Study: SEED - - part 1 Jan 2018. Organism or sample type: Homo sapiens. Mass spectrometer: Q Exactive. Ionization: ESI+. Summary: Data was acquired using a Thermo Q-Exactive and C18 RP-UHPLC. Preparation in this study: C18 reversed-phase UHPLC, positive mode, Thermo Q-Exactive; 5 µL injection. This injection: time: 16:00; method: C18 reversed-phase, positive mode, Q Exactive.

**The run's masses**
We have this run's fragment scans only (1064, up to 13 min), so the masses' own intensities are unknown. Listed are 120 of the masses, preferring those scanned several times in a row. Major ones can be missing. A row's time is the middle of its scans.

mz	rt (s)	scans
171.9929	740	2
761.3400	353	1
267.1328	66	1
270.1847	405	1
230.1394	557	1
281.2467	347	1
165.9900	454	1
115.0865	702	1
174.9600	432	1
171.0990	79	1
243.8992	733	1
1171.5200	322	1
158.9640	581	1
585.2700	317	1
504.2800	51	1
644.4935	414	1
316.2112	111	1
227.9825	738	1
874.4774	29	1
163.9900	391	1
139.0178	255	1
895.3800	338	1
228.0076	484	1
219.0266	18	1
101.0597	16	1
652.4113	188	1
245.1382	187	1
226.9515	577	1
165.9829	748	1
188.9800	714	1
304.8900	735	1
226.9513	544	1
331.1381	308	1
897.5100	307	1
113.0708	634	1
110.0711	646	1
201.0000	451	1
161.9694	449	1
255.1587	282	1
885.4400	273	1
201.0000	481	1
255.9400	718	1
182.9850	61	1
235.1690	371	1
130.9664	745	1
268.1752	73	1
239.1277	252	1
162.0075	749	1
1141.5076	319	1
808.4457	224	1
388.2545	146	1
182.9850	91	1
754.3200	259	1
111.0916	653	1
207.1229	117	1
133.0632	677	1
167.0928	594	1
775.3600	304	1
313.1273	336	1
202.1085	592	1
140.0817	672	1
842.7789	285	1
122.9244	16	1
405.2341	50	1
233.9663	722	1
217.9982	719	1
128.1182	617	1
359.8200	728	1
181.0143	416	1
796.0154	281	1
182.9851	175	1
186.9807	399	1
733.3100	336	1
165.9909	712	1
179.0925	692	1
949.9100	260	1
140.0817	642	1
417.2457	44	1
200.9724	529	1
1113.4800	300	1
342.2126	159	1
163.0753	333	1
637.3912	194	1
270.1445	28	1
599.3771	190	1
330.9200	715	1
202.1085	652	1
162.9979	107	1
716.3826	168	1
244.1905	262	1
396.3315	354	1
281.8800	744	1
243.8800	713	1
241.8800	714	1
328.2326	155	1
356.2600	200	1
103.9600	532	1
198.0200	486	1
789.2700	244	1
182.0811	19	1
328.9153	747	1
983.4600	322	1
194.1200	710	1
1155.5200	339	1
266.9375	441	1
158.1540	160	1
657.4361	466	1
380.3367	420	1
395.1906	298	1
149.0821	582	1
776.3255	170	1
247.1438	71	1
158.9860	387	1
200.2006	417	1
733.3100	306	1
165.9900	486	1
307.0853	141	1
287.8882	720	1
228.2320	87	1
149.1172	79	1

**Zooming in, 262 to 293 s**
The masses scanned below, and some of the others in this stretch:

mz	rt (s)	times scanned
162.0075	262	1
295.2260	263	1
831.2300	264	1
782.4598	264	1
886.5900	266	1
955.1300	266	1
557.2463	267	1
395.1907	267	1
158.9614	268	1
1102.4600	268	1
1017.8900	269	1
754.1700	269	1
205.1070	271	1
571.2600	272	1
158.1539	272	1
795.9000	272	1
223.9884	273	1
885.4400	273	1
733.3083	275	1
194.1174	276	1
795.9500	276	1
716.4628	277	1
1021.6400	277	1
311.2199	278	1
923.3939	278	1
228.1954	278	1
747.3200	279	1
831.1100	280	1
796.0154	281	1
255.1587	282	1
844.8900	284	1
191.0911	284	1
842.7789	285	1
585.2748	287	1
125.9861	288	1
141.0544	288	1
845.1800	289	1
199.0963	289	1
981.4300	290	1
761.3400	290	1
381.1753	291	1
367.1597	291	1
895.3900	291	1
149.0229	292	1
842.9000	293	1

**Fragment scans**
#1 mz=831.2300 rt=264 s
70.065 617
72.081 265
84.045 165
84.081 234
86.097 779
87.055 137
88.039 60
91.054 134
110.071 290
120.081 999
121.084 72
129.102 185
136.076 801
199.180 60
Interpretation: Fragments with one fitting formula: 120.081 C8H10N+, 91.054 C7H7+, 88.039 C3H6NO2+, 87.055 C3H7N2O+, 86.097 C5H12N+, 84.081 C5H10N+, 84.045 C4H6NO+, 72.081 C4H10N+, 70.065 C4H8N+. Possible markers: 120.081 (phenylalanine immonium), 86.097 (leucine or isoleucine immonium), 84.081 (lysine or pipecolate immonium).

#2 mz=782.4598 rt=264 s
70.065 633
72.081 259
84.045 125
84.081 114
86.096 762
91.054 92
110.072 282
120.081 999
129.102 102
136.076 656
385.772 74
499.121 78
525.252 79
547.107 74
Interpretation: Fragments with one fitting formula: 136.076 C8H10NO+, 120.081 C8H10N+, 91.054 C7H7+, 86.096 C5H12N+, 84.081 C5H10N+, 84.045 C4H6NO+, 72.081 C4H10N+, 70.065 C4H8N+. Possible markers: 136.076 (tyrosine immonium), 120.081 (phenylalanine immonium), 86.096 (leucine or isoleucine immonium).

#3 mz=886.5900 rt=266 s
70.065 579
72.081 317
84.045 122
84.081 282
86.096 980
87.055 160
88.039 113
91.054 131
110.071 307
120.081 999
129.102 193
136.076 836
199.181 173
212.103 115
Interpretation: Fragments with one fitting formula: 120.081 C8H10N+, 91.054 C7H7+, 88.039 C3H6NO2+, 87.055 C3H7N2O+, 86.096 C5H12N+, 84.081 C5H10N+, 84.045 C4H6NO+, 72.081 C4H10N+, 70.065 C4H8N+. Possible markers: 120.081 (phenylalanine immonium), 86.096 (leucine or isoleucine immonium), 84.081 (lysine or pipecolate immonium).

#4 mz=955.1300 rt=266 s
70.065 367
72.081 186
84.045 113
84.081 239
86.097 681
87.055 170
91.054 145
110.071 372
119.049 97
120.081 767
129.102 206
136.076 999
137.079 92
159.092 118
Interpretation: Fragments with one fitting formula: 159.092 C10H11N2+, 120.081 C8H10N+, 91.054 C7H7+, 87.055 C3H7N2O+, 86.097 C5H12N+, 84.081 C5H10N+, 84.045 C4H6NO+, 72.081 C4H10N+, 70.065 C4H8N+. Possible markers: 120.081 (phenylalanine immonium), 86.097 (leucine or isoleucine immonium), 84.081 (lysine or pipecolate immonium).

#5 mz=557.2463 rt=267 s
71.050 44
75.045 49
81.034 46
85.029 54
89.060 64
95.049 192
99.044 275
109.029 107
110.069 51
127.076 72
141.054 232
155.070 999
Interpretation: Ion formula probably C23H41O15+. A better scan would help confirm this. Confidence 0.73.
Annotated peaks: m/z 71.050 C4H7O+; m/z 75.045 C3H7O2+; m/z 81.034 C5H5O+; m/z 85.029 C4H5O2+; m/z 89.060 C4H9O2+; m/z 95.049 C6H7O+; m/z 99.044 C5H7O2+; m/z 109.029 C6H5O2+; m/z 127.076 C7H11O2+; m/z 141.054 C7H9O3+; m/z 155.070 C8H11O3+

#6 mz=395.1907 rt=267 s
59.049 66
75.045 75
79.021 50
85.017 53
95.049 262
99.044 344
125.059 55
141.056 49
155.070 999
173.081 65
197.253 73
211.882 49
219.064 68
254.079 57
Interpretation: Ion C17H31O10+, likely [M+H]+ of C17H30O10; structure open. Confidence 0.76.
Ranked candidates for C17H30O10 [M+H]+: COCC1OC(OC2C3COC(O3)C(OC)C2OC)C(OC)C(OC)C1O (in silico) (0.10); COCC1OC(OC2C3COC(O3)C(O)C2OC)C(OC)C(OC)C1OC (in silico) (0.03); COCC1OC(OC2C=C(OC)C(O)OC2CO)C(OC)C(OC)C1OC (0.03); COCC1OC(OC2C3COC(O3)C(OC)C2OC)C(O)C(OC)C1OC (in silico) (0.03); other (0.81)
Annotated peaks: m/z 59.049 C3H7O+; m/z 75.045 C3H7O2+; m/z 95.049 C6H7O+; m/z 99.044 C5H7O2+; m/z 125.059 C7H9O2+; m/z 155.070 C8H11O3+; m/z 173.081 C8H13O4+

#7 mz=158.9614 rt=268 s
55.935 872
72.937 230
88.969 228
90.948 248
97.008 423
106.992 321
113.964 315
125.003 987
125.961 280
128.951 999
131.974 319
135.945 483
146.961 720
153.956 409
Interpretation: Reads as salt cluster ion. Confidence 0.80.

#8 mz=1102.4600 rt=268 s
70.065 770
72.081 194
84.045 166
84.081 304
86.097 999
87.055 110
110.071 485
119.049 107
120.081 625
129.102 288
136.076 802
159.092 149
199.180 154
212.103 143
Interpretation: Fragments with one fitting formula: 159.092 C10H11N2+, 120.081 C8H10N+, 87.055 C3H7N2O+, 86.097 C5H12N+, 84.081 C5H10N+, 84.045 C4H6NO+, 72.081 C4H10N+, 70.065 C4H8N+. Possible markers: 120.081 (phenylalanine immonium), 86.097 (leucine or isoleucine immonium), 84.081 (lysine or pipecolate immonium).

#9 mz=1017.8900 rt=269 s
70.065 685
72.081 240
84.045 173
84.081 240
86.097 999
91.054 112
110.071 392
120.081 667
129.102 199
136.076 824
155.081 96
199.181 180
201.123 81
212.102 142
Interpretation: Fragments with one fitting formula: 120.081 C8H10N+, 91.054 C7H7+, 86.097 C5H12N+, 84.081 C5H10N+, 84.045 C4H6NO+, 72.081 C4H10N+, 70.065 C4H8N+. Possible markers: 120.081 (phenylalanine immonium), 86.097 (leucine or isoleucine immonium), 84.081 (lysine or pipecolate immonium).

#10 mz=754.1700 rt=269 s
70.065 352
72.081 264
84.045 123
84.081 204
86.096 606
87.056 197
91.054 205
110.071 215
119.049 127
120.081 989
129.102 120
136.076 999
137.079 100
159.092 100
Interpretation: Fragments with one fitting formula: 159.092 C10H11N2+, 120.081 C8H10N+, 110.071 C5H8N3+, 91.054 C7H7+, 87.056 C3H7N2O+, 86.096 C5H12N+, 84.081 C5H10N+, 84.045 C4H6NO+, 72.081 C4H10N+, 70.065 C4H8N+. Possible markers: 120.081 (phenylalanine immonium), 110.071 (histidine immonium), 91.054 (benzyl or tropylium).

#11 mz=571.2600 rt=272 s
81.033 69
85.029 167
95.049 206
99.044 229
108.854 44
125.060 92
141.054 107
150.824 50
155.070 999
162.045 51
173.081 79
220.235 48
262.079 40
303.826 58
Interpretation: Ion formula probably C24H43O15+. Confidence 0.82.
Annotated peaks: m/z 81.033 C5H5O+; m/z 85.029 C4H5O2+; m/z 95.049 C6H7O+; m/z 99.044 C5H7O2+; m/z 125.060 C7H9O2+; m/z 141.054 C7H9O3+; m/z 155.070 C8H11O3+; m/z 173.081 C8H13O4+

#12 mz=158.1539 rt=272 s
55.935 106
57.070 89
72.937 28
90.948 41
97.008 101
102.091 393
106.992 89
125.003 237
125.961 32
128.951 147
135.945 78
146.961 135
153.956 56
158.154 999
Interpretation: Ion C9H20NO+, likely [M+H]+ of C9H19NO; structure open.

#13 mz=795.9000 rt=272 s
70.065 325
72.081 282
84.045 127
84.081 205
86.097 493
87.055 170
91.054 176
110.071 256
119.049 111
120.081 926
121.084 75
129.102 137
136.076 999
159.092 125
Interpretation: Fragments with one fitting formula: 159.092 C10H11N2+, 120.081 C8H10N+, 91.054 C7H7+, 87.055 C3H7N2O+, 86.097 C5H12N+, 84.081 C5H10N+, 84.045 C4H6NO+, 72.081 C4H10N+, 70.065 C4H8N+. Possible markers: 120.081 (phenylalanine immonium), 91.054 (benzyl or tropylium), 86.097 (leucine or isoleucine immonium).

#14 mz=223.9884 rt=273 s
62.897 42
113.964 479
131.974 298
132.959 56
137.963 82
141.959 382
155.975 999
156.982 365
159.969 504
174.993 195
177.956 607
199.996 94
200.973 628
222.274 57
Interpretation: Reads as inorganic or metal-containing ion. Confidence 0.80.

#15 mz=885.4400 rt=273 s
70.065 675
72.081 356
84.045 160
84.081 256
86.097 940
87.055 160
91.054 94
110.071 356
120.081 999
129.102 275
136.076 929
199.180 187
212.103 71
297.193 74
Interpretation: Fragments with one fitting formula: 120.081 C8H10N+, 91.054 C7H7+, 87.055 C3H7N2O+, 86.097 C5H12N+, 84.081 C5H10N+, 84.045 C4H6NO+, 72.081 C4H10N+, 70.065 C4H8N+. Possible markers: 120.081 (phenylalanine immonium), 86.097 (leucine or isoleucine immonium), 84.081 (lysine or pipecolate immonium).

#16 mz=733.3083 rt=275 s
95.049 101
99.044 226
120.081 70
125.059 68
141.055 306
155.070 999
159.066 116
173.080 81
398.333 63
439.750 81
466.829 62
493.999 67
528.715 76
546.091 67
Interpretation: Fragments with one fitting formula: 155.070 C8H11O3+, 120.081 C8H10N+, 99.044 C5H7O2+.

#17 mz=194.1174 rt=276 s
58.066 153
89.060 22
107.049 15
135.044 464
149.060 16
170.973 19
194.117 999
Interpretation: Tentatively (4-carboxyphenyl)methyl-trimethylazanium, C[N+](C)(C)Cc1ccc(C(=O)O)cc1 (C11H16NO2, [M]+). Confidence 0.57.
Ranked candidates for C11H16NO2 [M]+: (4-carboxyphenyl)methyl-trimethylazanium, C[N+](C)(C)Cc1ccc(C(=O)O)cc1 (0.57); (3-carboxyphenyl)methyl-trimethylazanium, C[N+](C)(C)Cc1cccc(C(=O)O)c1 (0.06); other (0.37)
Annotated peaks: m/z 58.066 C3H8N+; m/z 135.044 C8H7O2+; m/z 194.117 precursor

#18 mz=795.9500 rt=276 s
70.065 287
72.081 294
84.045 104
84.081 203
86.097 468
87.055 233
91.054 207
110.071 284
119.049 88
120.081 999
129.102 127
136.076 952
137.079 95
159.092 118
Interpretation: Fragments with one fitting formula: 159.092 C10H11N2+, 120.081 C8H10N+, 91.054 C7H7+, 87.055 C3H7N2O+, 86.097 C5H12N+, 84.081 C5H10N+, 84.045 C4H6NO+, 72.081 C4H10N+, 70.065 C4H8N+. Possible markers: 120.081 (phenylalanine immonium), 91.054 (benzyl or tropylium), 86.097 (leucine or isoleucine immonium).

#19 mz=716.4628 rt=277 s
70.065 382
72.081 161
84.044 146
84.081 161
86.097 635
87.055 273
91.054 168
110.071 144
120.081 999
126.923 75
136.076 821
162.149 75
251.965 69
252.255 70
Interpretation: Fragments with one fitting formula: 162.149 C8H20NO2+, 120.081 C8H10N+, 91.054 C7H7+, 87.055 C3H7N2O+, 86.097 C5H12N+, 84.081 C5H10N+, 84.044 C4H6NO+, 72.081 C4H10N+, 70.065 C4H8N+. Possible markers: 120.081 (phenylalanine immonium), 91.054 (benzyl or tropylium), 86.097 (leucine or isoleucine immonium).

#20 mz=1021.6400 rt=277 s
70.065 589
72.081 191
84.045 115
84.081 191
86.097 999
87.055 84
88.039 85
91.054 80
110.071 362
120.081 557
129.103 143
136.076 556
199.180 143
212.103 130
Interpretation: Fragments with one fitting formula: 129.103 C6H13N2O+, 120.081 C8H10N+, 91.054 C7H7+, 88.039 C3H6NO2+, 87.055 C3H7N2O+, 86.097 C5H12N+, 84.081 C5H10N+, 84.045 C4H6NO+, 72.081 C4H10N+, 70.065 C4H8N+. Possible markers: 120.081 (phenylalanine immonium), 86.097 (leucine or isoleucine immonium), 84.081 (lysine or pipecolate immonium).

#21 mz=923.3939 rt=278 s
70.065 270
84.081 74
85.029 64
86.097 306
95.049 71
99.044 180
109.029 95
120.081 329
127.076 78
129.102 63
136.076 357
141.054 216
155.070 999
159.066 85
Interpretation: Fragments with one fitting formula: 136.076 C8H10NO+, 129.102 C6H13N2O+, 127.076 C7H11O2+, 120.081 C8H10N+, 109.029 C6H5O2+, 86.097 C5H12N+, 85.029 C4H5O2+, 84.081 C5H10N+, 70.065 C4H8N+. Possible markers: 136.076 (tyrosine immonium), 120.081 (phenylalanine immonium), 86.097 (leucine or isoleucine immonium).

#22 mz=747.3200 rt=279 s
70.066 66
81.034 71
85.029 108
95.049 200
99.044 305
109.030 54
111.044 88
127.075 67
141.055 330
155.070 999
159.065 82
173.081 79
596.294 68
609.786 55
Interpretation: Fragments with one fitting formula: 85.029 C4H5O2+, 70.066 C4H8N+.

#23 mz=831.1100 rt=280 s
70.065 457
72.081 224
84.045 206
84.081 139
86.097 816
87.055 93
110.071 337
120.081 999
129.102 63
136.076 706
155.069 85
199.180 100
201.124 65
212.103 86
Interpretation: Fragments with one fitting formula: 129.102 C6H13N2O+, 120.081 C8H10N+, 87.055 C3H7N2O+, 86.097 C5H12N+, 84.081 C5H10N+, 84.045 C4H6NO+, 72.081 C4H10N+, 70.065 C4H8N+. Possible markers: 120.081 (phenylalanine immonium), 86.097 (leucine or isoleucine immonium), 84.045 (glutamate or glutamine fragment).

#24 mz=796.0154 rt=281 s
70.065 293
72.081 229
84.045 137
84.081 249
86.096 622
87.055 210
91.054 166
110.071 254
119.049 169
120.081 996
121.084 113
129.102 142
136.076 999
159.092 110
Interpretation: Fragments with one fitting formula: 159.092 C10H11N2+, 120.081 C8H10N+, 91.054 C7H7+, 87.055 C3H7N2O+, 86.096 C5H12N+, 84.081 C5H10N+, 84.045 C4H6NO+, 72.081 C4H10N+, 70.065 C4H8N+. Possible markers: 120.081 (phenylalanine immonium), 91.054 (benzyl or tropylium), 86.096 (leucine or isoleucine immonium).

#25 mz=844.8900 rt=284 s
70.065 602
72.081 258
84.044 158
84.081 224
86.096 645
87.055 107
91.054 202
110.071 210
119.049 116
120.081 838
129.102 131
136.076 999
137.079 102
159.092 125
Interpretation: Fragments with one fitting formula: 159.092 C10H11N2+, 120.081 C8H10N+, 91.054 C7H7+, 87.055 C3H7N2O+, 86.096 C5H12N+, 84.081 C5H10N+, 84.044 C4H6NO+, 72.081 C4H10N+, 70.065 C4H8N+. Possible markers: 120.081 (phenylalanine immonium), 91.054 (benzyl or tropylium), 86.096 (leucine or isoleucine immonium).

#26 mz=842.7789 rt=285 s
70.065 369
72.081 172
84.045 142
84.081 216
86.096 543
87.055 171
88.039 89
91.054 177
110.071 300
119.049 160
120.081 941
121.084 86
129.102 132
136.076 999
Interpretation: Fragments with one fitting formula: 120.081 C8H10N+, 91.054 C7H7+, 88.039 C3H6NO2+, 87.055 C3H7N2O+, 86.096 C5H12N+, 84.081 C5H10N+, 84.045 C4H6NO+, 72.081 C4H10N+, 70.065 C4H8N+. Possible markers: 120.081 (phenylalanine immonium), 91.054 (benzyl or tropylium), 86.096 (leucine or isoleucine immonium).

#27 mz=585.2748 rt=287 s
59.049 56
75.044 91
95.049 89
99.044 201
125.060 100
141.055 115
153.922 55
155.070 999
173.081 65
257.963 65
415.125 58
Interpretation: Ion C25H45O15+, likely [M+H]+ of C25H44O15; structure open. Confidence 0.75.
Annotated peaks: m/z 59.049 C3H7O+; m/z 75.044 C3H7O2+; m/z 95.049 C6H7O+; m/z 99.044 C5H7O2+; m/z 125.060 C7H9O2+; m/z 141.055 C7H9O3+; m/z 155.070 C8H11O3+; m/z 173.081 C8H13O4+

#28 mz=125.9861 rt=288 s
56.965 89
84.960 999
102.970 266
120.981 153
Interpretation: Probably not a sample metabolite as such: calcium adduct ion, CaC3H4NO2+. Confidence 0.65.

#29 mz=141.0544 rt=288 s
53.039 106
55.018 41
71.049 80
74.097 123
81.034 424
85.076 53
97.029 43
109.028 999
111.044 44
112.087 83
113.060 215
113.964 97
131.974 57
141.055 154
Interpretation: Ion C7H9O3+, likely [M+H]+ of C7H8O3; structure open. Confidence 0.81.
Annotated peaks: m/z 53.039 C4H5+; m/z 55.018 C3H3O+; m/z 71.049 C4H7O+; m/z 81.034 C5H5O+; m/z 97.029 C5H5O2+; m/z 109.028 C6H5O2+; m/z 111.044 C6H7O2+; m/z 113.060 C6H9O2+; m/z 141.055 precursor

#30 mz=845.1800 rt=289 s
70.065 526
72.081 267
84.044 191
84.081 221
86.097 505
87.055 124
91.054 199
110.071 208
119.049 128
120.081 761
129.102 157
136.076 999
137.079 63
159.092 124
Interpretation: Fragments with one fitting formula: 159.092 C10H11N2+, 120.081 C8H10N+, 91.054 C7H7+, 87.055 C3H7N2O+, 86.097 C5H12N+, 84.081 C5H10N+, 84.044 C4H6NO+, 72.081 C4H10N+, 70.065 C4H8N+. Possible markers: 120.081 (phenylalanine immonium), 91.054 (benzyl or tropylium), 86.097 (leucine or isoleucine immonium).

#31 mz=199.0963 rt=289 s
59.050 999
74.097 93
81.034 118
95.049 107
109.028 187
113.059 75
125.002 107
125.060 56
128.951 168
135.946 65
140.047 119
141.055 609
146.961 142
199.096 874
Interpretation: Ion C10H15O4+, likely [M+H]+ of C10H14O4; structure open. A better scan would help confirm this. Confidence 0.74.
Annotated peaks: m/z 59.050 C3H7O+; m/z 81.034 C5H5O+; m/z 95.049 C6H7O+; m/z 109.028 C6H5O2+; m/z 113.059 C6H9O2+; m/z 125.060 C7H9O2+; m/z 140.047 C7H8O3+•; m/z 141.055 C7H9O3+; m/z 199.096 precursor

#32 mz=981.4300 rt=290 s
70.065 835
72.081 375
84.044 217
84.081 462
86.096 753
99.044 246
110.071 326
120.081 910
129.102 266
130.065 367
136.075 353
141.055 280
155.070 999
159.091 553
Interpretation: Fragments with one fitting formula: 159.091 C10H11N2+, 130.065 C9H8N+, 120.081 C8H10N+, 86.096 C5H12N+, 84.081 C5H10N+, 84.044 C4H6NO+, 72.081 C4H10N+, 70.065 C4H8N+. Possible markers: 159.091 (tryptophan immonium), 130.065 (indole methylene), 120.081 (phenylalanine immonium).

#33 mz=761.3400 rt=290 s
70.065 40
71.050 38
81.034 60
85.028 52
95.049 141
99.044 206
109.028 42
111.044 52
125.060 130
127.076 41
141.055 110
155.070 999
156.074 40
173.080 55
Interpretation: Fragments with one fitting formula: 99.044 C5H7O2+, 85.028 C4H5O2+.

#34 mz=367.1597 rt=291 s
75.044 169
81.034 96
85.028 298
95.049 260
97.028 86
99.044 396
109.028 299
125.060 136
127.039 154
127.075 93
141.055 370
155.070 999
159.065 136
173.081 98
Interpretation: Ion formula probably C15H27O10+. Confidence 0.88.
Annotated peaks: m/z 75.044 C3H7O2+; m/z 81.034 C5H5O+; m/z 85.028 C4H5O2+; m/z 95.049 C6H7O+; m/z 97.028 C5H5O2+; m/z 99.044 C5H7O2+; m/z 109.028 C6H5O2+; m/z 125.060 C7H9O2+; m/z 127.039 C6H7O3+; m/z 127.075 C7H11O2+; m/z 141.055 C7H9O3+; m/z 155.070 C8H11O3+; m/z 159.065 C7H11O4+; m/z 173.081 C8H13O4+

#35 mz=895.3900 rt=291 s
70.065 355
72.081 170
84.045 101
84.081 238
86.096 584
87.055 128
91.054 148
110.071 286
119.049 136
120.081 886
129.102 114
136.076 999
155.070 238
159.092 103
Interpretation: Fragments with one fitting formula: 159.092 C10H11N2+, 120.081 C8H10N+, 91.054 C7H7+, 87.055 C3H7N2O+, 86.096 C5H12N+, 84.081 C5H10N+, 84.045 C4H6NO+, 72.081 C4H10N+, 70.065 C4H8N+. Possible markers: 120.081 (phenylalanine immonium), 86.096 (leucine or isoleucine immonium), 84.081 (lysine or pipecolate immonium).

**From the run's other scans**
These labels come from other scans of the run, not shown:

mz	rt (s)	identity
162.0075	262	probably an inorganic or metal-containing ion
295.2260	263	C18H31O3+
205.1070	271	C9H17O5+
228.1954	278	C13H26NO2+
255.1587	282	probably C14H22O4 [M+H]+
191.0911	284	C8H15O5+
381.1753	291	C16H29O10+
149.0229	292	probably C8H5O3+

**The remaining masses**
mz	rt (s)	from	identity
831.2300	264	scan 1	unknown
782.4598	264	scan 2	unknown
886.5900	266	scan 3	unknown
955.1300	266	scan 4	unknown
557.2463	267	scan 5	tentatively C23H41O15+
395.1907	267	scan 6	probably C17H30O10 [M+H]+
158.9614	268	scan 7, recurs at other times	probably a salt cluster ion (perhaps background, or a peak's tail)
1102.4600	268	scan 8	unknown
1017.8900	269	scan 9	unknown
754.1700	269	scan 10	unknown
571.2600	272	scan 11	tentatively C24H43O15+
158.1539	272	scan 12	probably C9H19NO [M+H]+
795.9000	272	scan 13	unknown
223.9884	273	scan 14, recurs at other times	probably an inorganic or metal-containing ion (perhaps background, or a peak's tail)
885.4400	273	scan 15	unknown
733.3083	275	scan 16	unknown
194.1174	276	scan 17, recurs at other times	tentatively (4-carboxyphenyl)methyl-trimethylazanium, C11H16NO2 [M]+, usually a lab contaminant (perhaps background, or a peak's tail)
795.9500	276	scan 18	unknown
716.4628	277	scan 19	unknown
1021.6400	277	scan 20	unknown
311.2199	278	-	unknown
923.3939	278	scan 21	unknown
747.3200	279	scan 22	unknown
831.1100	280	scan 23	unknown
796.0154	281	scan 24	unknown
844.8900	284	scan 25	unknown
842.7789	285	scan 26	unknown
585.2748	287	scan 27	probably C25H44O15 [M+H]+
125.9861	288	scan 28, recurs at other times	probably a calcium adduct ion (perhaps background, or a peak's tail)
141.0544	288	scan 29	probably C7H8O3 [M+H]+
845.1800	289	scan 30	unknown
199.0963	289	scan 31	probably C10H14O4 [M+H]+
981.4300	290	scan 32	unknown
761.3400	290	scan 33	unknown
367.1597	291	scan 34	tentatively C15H27O10+
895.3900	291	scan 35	unknown
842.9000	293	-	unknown